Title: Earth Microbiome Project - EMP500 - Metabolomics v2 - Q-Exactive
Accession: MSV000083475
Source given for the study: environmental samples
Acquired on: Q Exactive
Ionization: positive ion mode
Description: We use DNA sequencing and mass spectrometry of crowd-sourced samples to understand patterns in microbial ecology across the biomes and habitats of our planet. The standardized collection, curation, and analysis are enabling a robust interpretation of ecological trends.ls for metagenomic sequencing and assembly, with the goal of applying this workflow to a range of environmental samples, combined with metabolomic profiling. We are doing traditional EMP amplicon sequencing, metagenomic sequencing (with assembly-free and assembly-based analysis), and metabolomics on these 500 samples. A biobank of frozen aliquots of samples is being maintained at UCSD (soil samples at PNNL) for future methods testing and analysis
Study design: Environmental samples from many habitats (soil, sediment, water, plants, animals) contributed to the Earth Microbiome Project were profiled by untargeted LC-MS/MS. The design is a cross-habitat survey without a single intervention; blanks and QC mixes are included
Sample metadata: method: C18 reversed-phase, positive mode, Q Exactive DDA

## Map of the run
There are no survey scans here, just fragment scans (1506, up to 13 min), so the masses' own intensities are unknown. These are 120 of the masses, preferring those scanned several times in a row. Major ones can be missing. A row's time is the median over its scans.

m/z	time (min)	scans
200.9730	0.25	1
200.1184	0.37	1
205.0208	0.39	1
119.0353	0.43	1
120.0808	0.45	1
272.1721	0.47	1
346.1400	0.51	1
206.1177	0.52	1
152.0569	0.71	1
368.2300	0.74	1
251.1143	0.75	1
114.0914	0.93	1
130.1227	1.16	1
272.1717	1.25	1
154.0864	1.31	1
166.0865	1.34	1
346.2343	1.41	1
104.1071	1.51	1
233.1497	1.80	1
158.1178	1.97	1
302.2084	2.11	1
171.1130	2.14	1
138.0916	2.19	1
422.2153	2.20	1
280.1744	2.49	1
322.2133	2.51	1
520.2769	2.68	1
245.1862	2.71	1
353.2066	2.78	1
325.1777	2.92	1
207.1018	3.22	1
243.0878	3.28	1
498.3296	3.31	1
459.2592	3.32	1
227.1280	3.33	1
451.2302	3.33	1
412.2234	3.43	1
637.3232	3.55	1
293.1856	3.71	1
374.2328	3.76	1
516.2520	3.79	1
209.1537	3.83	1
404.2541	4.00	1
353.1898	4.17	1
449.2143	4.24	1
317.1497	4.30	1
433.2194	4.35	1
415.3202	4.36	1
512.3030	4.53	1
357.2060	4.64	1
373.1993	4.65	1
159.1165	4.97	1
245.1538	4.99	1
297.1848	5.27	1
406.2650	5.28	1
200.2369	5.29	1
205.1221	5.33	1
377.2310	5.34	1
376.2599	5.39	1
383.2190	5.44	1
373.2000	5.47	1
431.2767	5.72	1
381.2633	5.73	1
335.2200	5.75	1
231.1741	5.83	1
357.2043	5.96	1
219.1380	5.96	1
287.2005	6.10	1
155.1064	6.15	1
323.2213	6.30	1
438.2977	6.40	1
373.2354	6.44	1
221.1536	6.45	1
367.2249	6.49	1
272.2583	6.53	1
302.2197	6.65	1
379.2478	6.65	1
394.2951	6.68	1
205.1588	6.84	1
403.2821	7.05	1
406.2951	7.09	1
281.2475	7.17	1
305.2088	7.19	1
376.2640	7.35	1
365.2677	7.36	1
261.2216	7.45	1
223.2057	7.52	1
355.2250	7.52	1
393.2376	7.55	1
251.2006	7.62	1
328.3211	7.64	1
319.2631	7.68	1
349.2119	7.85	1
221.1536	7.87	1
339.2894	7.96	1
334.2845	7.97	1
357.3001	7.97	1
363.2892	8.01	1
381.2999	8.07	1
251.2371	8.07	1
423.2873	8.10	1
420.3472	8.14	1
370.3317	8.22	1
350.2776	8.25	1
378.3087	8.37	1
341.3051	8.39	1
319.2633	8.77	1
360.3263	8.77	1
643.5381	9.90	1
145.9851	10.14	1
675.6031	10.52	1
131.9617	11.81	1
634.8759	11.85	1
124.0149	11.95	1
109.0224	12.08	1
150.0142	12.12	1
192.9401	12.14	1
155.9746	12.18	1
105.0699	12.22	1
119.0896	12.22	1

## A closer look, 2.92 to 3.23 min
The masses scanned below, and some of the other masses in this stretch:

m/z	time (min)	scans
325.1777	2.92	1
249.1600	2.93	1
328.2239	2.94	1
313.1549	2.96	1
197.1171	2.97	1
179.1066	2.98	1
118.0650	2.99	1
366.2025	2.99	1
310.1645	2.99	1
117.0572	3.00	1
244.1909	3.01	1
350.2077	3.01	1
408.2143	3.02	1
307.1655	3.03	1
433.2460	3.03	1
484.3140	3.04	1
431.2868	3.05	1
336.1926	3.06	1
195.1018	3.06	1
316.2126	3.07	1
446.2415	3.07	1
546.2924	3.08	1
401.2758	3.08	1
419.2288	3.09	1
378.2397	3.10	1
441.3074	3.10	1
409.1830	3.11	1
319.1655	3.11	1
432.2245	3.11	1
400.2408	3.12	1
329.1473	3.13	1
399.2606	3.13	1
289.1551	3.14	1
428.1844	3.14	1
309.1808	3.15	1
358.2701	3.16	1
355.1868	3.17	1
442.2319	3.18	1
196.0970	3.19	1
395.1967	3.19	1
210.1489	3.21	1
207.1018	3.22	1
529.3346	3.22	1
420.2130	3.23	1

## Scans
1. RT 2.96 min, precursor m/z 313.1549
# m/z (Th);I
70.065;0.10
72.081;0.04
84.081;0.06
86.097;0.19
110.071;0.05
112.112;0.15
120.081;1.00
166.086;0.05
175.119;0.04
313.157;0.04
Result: [M+H]+ of C18H20N2O3; probably Phe-Phe, NC(Cc1ccccc1)C(=O)NC(Cc1ccccc1)C(=O)O or a near isomer. Confidence 0.82.

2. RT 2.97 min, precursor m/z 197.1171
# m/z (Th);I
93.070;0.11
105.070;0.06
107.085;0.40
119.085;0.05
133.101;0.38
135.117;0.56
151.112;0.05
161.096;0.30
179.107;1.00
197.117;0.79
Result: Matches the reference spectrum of Loliolide. Formula C11H16O3, ion [M+H]+, structure OC1CC(C)(C)C2=CC(=O)OC2(C)C1. A positional isomer or stereoisomer could give the same spectrum. Belongs to Organoheterocyclic compounds / Benzofurans.

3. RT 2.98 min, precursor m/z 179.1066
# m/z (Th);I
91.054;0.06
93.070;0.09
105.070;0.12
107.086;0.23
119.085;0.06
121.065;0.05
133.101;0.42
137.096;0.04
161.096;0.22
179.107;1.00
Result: Appears at about the same time as scan 2, and together they fit one molecule, C11H16O3, as [M+H]+ there and [M+H-H2O]+ here. So this ion is probably C11H15O2+.

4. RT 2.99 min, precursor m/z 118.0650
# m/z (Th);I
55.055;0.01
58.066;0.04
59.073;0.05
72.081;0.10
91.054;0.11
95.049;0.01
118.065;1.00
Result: Losses from the precursor: HCN to 91.054. Composition C8H8N+; not identified further.

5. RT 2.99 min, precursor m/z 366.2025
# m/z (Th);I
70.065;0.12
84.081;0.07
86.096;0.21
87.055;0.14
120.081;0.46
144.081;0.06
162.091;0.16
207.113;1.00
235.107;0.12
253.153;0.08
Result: C18H28N3O5+; most likely C18H27N3O5 as [M+H]+. No structure assigned. Confidence 0.97.
Chance of each structure for C18H27N3O5 [M+H]+: 0.20 Ser-Phe-Leu, CC(C)CC(NC(=O)C(Cc1ccccc1)NC(=O)C(N)CO)C(=O)O; 0.14 Ser-Phe-Ile, CCC(C)C(NC(=O)C(Cc1ccccc1)NC(=O)C(N)CO)C(=O)O; 0.66 not listed

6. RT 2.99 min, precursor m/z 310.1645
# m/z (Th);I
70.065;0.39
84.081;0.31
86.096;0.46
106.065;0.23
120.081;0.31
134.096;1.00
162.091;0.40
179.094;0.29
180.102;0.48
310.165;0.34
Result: Composition C16H24NO5+; not identified further. Confidence 0.95.

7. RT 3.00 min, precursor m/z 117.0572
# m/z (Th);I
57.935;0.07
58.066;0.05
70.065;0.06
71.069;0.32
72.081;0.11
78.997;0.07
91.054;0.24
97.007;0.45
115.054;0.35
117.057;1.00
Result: No confident formula. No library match.

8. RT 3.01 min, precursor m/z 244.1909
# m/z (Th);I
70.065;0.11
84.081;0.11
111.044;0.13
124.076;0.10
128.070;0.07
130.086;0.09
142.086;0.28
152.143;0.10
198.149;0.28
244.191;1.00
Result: C13H26NO3+; most likely C13H25NO3 as [M+H]+. No structure assigned. Confidence 0.77.

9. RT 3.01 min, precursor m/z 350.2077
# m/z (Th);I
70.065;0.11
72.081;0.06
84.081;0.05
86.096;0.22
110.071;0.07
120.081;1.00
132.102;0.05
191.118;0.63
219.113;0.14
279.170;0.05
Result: C18H28N3O4+; most likely C18H27N3O4 as [M+H]+. No structure assigned. Confidence 0.97.
Chance of each structure for C18H27N3O4 [M+H]+: 0.16 Ala-Phe-Leu, CC(C)CC(NC(=O)C(Cc1ccccc1)NC(=O)C(C)N)C(=O)O; 0.12 Ala-Phe-Ile, CCC(C)C(NC(=O)C(Cc1ccccc1)NC(=O)C(C)N)C(=O)O; 0.72 not listed

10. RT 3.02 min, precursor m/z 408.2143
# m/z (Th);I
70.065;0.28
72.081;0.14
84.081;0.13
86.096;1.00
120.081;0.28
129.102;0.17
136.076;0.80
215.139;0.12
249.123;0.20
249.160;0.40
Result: C20H30N3O6+; most likely C20H29N3O6 as [M+H]+. No structure assigned. Confidence 0.92.
Chance of each structure for C20H29N3O6 [M+H]+: 0.10 Glu-Phe-Ile, CCC(C)C(NC(=O)C(Cc1ccccc1)NC(=O)C(N)CCC(=O)O)C(=O)O; 0.07 Glu-Ile-Phe, CCC(C)C(NC(=O)C(N)CCC(=O)O)C(=O)NC(Cc1ccccc1)C(=O)O; 0.83 not listed

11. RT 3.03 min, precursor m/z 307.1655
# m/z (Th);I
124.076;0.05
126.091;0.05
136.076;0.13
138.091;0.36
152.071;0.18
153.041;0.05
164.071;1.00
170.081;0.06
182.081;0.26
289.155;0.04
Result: Composition C16H23N2O4+; not identified further. Confidence 0.99.

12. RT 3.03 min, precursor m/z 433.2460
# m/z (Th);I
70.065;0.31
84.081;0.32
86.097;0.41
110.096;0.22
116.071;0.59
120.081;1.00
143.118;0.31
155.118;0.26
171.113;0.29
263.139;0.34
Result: C22H33N4O5+; most likely C22H32N4O5 as [M+H]+. No structure assigned. Confidence 0.96. Class: Polypeptides.
Chance of each structure for C22H32N4O5 [M+H]+: 0.14 CC(N)C(=O)NC(C(=O)NC(Cc1ccccc1)C(=O)N1CCCC1C(=O)O)C(C)C (in silico); 0.86 not listed

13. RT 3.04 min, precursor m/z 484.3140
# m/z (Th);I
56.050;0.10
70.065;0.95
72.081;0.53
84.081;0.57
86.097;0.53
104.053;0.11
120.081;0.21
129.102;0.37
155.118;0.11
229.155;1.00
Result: C23H42N5O6+; most likely C23H41N5O6 as [M+H]+. No structure assigned. Confidence 0.94. Class: Polypeptides.

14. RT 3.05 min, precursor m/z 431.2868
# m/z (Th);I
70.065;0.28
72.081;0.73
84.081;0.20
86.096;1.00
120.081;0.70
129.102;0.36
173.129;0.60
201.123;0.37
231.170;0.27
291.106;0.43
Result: C20H39N4O6+; most likely C20H38N4O6 as [M+H]+. No structure assigned. Confidence 0.94.

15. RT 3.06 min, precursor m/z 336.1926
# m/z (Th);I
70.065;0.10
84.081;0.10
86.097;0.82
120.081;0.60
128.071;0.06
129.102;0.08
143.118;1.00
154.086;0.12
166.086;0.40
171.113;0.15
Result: C17H26N3O4+; most likely C17H25N3O4 as [M+H]+. No structure assigned. Confidence 0.96.
Chance of each structure for C17H25N3O4 [M+H]+: 0.20 Gly-Leu-Phe, CC(C)CC(NC(=O)CN)C(=O)NC(Cc1ccccc1)C(=O)O; 0.05 Leu-Gly-Phe, CC(C)CC(N)C(=O)NCC(=O)NC(Cc1ccccc1)C(=O)O; 0.04 Val-Ala-Phe, CC(NC(=O)C(N)C(C)C)C(=O)NC(Cc1ccccc1)C(=O)O; 0.71 not listed

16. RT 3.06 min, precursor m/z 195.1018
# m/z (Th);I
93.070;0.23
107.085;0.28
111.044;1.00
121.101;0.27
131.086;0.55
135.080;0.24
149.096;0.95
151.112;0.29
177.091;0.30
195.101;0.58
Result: Composition C11H15O3+; not identified further. Confidence 0.99.

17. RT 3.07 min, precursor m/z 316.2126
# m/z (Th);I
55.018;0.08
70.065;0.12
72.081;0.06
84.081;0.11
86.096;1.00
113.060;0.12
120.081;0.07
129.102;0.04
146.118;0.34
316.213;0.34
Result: C16H30NO5+; most likely C16H29NO5 as [M+H]+. No structure assigned. This scan alone may not settle the call. Confidence 0.79.
Chance of each structure for C16H29NO5 [M+H]+: 0.08 CC(C)CC(NC(=O)CCCCCCCCC(=O)O)C(=O)O (in silico); 0.04 CCC(C)C(NC(=O)CCCCCCCCC(=O)O)C(=O)O (in silico); 0.88 not listed

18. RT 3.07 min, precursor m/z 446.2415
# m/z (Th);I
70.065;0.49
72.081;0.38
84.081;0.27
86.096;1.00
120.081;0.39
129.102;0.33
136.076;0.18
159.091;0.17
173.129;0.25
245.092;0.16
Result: Fragments with one fitting formula: 129.102 C6H13N2O+, 120.081 C8H10N+, 86.096 C5H12N+, 72.081 C4H10N+, 70.065 C4H8N+. No confident formula. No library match.

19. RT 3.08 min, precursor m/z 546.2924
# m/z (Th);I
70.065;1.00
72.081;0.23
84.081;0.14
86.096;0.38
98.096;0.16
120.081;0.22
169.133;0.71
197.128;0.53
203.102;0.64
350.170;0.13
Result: Best ion formula, uncertain: C27H40N5O7+. Confidence 0.54.

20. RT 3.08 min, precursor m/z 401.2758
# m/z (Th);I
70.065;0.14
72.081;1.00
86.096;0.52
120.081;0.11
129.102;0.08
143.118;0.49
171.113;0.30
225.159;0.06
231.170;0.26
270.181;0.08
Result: C19H37N4O5+; most likely C19H36N4O5 as [M+H]+. No structure assigned. Confidence 0.98.

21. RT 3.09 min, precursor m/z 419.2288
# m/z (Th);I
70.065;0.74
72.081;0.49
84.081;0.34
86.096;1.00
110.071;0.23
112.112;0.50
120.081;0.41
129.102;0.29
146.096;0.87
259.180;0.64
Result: [M+H]+ of C21H30N4O5; a weak lead is CCC(C)C(N)C(=O)NC(C(=O)NC(Cc1c[nH]c2ccccc12)C(=O)O)C(C)O or something close to it. Confidence 0.51. Class: Polypeptides. This scan alone may not settle the call.
Chance of each structure for C21H30N4O5 [M+H]+: 0.27 CCC(C)C(N)C(=O)NC(C(=O)NC(Cc1c[nH]c2ccccc12)C(=O)O)C(C)O; 0.03 CCC(C)C(NC(=O)C(N)C(C)O)C(=O)NC(Cc1c[nH]c2ccccc12)C(=O)O; 0.70 not listed

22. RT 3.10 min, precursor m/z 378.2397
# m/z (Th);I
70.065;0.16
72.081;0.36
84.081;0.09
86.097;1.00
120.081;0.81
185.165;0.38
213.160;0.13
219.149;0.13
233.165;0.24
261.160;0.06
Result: C20H32N3O4+; most likely C20H31N3O4 as [M+H]+. No structure assigned. Confidence 0.96. Class: Polypeptides.
Chance of each structure for C20H31N3O4 [M+H]+: 0.19 Val-Leu-Phe, CC(C)CC(NC(=O)C(N)C(C)C)C(=O)NC(Cc1ccccc1)C(=O)O; 0.08 Val-Ile-Phe, CCC(C)C(NC(=O)C(N)C(C)C)C(=O)NC(Cc1ccccc1)C(=O)O; 0.73 not listed

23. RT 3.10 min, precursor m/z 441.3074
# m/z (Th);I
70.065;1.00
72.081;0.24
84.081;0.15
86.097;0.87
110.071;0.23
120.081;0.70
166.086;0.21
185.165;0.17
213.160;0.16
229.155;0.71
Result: C22H41N4O5+; most likely C22H40N4O5 as [M+H]+. No structure assigned. Confidence 0.95. Class: Polypeptides.

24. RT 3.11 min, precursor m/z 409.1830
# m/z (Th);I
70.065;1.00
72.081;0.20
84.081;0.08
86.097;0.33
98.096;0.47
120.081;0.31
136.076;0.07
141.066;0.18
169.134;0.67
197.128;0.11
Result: Fragments with one fitting formula: 169.134 C9H17N2O+, 120.081 C8H10N+, 98.096 C6H12N+, 86.097 C5H12N+, 70.065 C4H8N+. Ranked ion formulas (unconfirmed): C17H25N6O6+ 0.17. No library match.

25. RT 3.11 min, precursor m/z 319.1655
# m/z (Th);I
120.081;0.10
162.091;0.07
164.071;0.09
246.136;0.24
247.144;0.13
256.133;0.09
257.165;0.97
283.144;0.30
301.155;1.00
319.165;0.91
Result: C17H23N2O4+; most likely C17H22N2O4 as [M+H]+. No structure assigned. Confidence 0.89.

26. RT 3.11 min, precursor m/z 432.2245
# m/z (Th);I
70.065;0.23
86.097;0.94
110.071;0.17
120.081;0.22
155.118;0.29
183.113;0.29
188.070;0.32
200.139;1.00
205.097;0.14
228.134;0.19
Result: C21H30N5O5+; most likely C21H29N5O5 as [M+H]+. No structure assigned. Confidence 0.95. Class: Polypeptides.
Chance of each structure for C21H29N5O5 [M+H]+: 0.08 CCC(C)C(NC(=O)C(N)CC(N)=O)C(=O)NC(Cc1c[nH]c2ccccc12)C(=O)O; 0.04 CC(C)CC(NC(=O)C(N)CC(N)=O)C(=O)NC(Cc1c[nH]c2ccccc12)C(=O)O; 0.88 not listed

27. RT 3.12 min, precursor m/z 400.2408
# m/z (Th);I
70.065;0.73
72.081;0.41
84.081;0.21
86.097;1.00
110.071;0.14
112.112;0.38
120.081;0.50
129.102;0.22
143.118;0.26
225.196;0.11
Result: Fragments with one fitting formula: 120.081 C8H10N+, 112.112 C7H14N+, 86.097 C5H12N+, 72.081 C4H10N+, 70.065 C4H8N+. No confident formula. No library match.

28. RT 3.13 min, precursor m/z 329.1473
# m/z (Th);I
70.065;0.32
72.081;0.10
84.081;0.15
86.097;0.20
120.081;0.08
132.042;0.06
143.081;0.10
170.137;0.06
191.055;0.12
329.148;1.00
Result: Composition C16H22N2NaO4+; not identified further. This ion alone may not settle the call. Confidence 0.97.

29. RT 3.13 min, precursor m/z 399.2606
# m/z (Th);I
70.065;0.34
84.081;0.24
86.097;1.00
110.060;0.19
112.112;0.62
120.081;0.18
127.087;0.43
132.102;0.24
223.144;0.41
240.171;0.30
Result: C19H35N4O5+; most likely C19H34N4O5 as [M+H]+. No structure assigned. Confidence 0.86. Class: Polypeptides. This scan alone may not settle the call.

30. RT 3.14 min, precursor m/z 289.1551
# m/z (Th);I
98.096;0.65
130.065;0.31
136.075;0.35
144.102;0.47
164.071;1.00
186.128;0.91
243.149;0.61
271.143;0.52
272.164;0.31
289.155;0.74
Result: Composition C16H21N2O3+; not identified further. Confidence 0.99.

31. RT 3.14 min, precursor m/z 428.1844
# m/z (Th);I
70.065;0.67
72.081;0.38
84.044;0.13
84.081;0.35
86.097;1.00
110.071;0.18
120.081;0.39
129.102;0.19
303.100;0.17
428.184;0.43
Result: Fragments with one fitting formula: 120.081 C8H10N+, 86.097 C5H12N+, 84.081 C5H10N+, 72.081 C4H10N+, 70.065 C4H8N+. Ranked ion formulas (unconfirmed): C19H30N3O6S+ 0.42. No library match.

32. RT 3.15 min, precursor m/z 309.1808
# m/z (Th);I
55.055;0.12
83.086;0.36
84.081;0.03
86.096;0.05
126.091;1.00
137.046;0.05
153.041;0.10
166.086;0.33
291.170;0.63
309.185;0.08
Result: Best ion formula, uncertain: C16H25N2O4+. This ion alone may not settle the call. Confidence 0.61.

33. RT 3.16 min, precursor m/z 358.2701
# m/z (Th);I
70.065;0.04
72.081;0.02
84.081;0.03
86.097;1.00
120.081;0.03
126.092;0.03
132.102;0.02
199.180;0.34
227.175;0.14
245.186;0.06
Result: C18H36N3O4+; most likely C18H35N3O4 as [M+H]+. No structure assigned. Confidence 0.98.
Chance of each structure for C18H35N3O4 [M+H]+: 0.15 Leu-leu-leu, CC(C)CC(N)C(=O)NC(CC(C)C)C(=O)NC(CC(C)C)C(=O)O; 0.04 Ile-Ile-Ile, CCC(C)C(N)C(=O)NC(C(=O)NC(C(=O)O)C(C)CC)C(C)CC; 0.81 not listed

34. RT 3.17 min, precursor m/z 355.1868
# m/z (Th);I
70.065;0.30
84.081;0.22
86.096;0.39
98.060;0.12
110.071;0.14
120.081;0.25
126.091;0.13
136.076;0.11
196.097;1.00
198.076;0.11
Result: Best ion formula, uncertain: C17H27N2O6+. This ion alone may not settle the call. Confidence 0.71.

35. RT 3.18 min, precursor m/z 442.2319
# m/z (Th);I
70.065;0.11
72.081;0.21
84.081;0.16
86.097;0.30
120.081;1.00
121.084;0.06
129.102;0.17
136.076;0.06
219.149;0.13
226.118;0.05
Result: Fragments with one fitting formula: 129.102 C6H13N2O+, 120.081 C8H10N+, 86.097 C5H12N+, 84.081 C5H10N+, 72.081 C4H10N+. No confident formula. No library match.

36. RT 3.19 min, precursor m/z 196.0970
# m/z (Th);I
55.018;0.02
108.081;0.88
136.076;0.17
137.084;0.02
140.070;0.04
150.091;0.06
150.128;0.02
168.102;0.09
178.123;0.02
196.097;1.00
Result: Composition C10H14NO3+; not identified further. Confidence 1.00.

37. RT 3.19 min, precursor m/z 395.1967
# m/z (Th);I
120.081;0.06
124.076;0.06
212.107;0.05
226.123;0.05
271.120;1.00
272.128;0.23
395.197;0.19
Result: Best ion formula, uncertain: C23H27N2O4+. Confidence 0.81.

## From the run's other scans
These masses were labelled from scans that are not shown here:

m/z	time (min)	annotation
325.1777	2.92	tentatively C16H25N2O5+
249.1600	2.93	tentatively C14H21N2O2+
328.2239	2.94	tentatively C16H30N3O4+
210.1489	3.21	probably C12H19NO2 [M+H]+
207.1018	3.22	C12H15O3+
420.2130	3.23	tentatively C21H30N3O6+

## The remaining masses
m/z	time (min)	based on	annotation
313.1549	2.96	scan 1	likely Phe-Phe or an isomer, C18H20N2O3 [M+H]+
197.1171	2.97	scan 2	putatively Loliolide, C11H16O3 [M+H]+
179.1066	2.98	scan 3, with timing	probably [M+H-H2O]+ of the molecule that gives 197.1171 (putatively Loliolide)
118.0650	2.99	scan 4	probably C8H8N+
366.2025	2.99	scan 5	probably C18H27N3O5 [M+H]+
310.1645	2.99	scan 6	C16H24NO5+
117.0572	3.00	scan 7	unknown
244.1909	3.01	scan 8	probably C13H25NO3 [M+H]+
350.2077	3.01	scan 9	probably C18H27N3O4 [M+H]+
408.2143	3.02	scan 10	probably C20H29N3O6 [M+H]+
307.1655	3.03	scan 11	C16H23N2O4+
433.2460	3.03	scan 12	probably C22H32N4O5 [M+H]+
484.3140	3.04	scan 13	probably C23H41N5O6 [M+H]+
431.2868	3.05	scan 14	probably C20H38N4O6 [M+H]+
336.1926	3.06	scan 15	probably C17H25N3O4 [M+H]+
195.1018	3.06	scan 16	C11H15O3+
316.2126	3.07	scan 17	probably C16H29NO5 [M+H]+
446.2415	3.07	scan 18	unknown
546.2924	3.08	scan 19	tentatively C27H40N5O7+
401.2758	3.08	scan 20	probably C19H36N4O5 [M+H]+
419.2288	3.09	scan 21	tentatively CCC(C)C(N)C(=O)NC(C(=O)NC(Cc1c[nH]c2ccccc12)C(=O)O)C(C)O or an isomer, C21H30N4O5 [M+H]+
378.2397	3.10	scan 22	probably C20H31N3O4 [M+H]+
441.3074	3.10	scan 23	probably C22H40N4O5 [M+H]+
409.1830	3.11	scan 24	unknown
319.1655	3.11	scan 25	probably C17H22N2O4 [M+H]+
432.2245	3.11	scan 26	probably C21H29N5O5 [M+H]+
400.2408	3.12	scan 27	unknown
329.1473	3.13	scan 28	probably C16H22N2NaO4+
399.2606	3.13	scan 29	probably C19H34N4O5 [M+H]+
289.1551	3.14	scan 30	C16H21N2O3+
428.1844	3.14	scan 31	unknown
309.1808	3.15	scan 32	tentatively C16H25N2O4+
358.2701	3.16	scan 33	probably C18H35N3O4 [M+H]+
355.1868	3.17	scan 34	tentatively C17H27N2O6+
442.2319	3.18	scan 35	unknown
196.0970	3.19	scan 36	C10H14NO3+
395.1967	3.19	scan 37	tentatively C23H27N2O4+
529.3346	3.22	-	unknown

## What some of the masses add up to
- At 2.97 min, 2 masses probably come from one molecule, putatively Loliolide (C11H16O3): 197.1171 [M+H]+ and 179.1066 [M+H-H2O]+.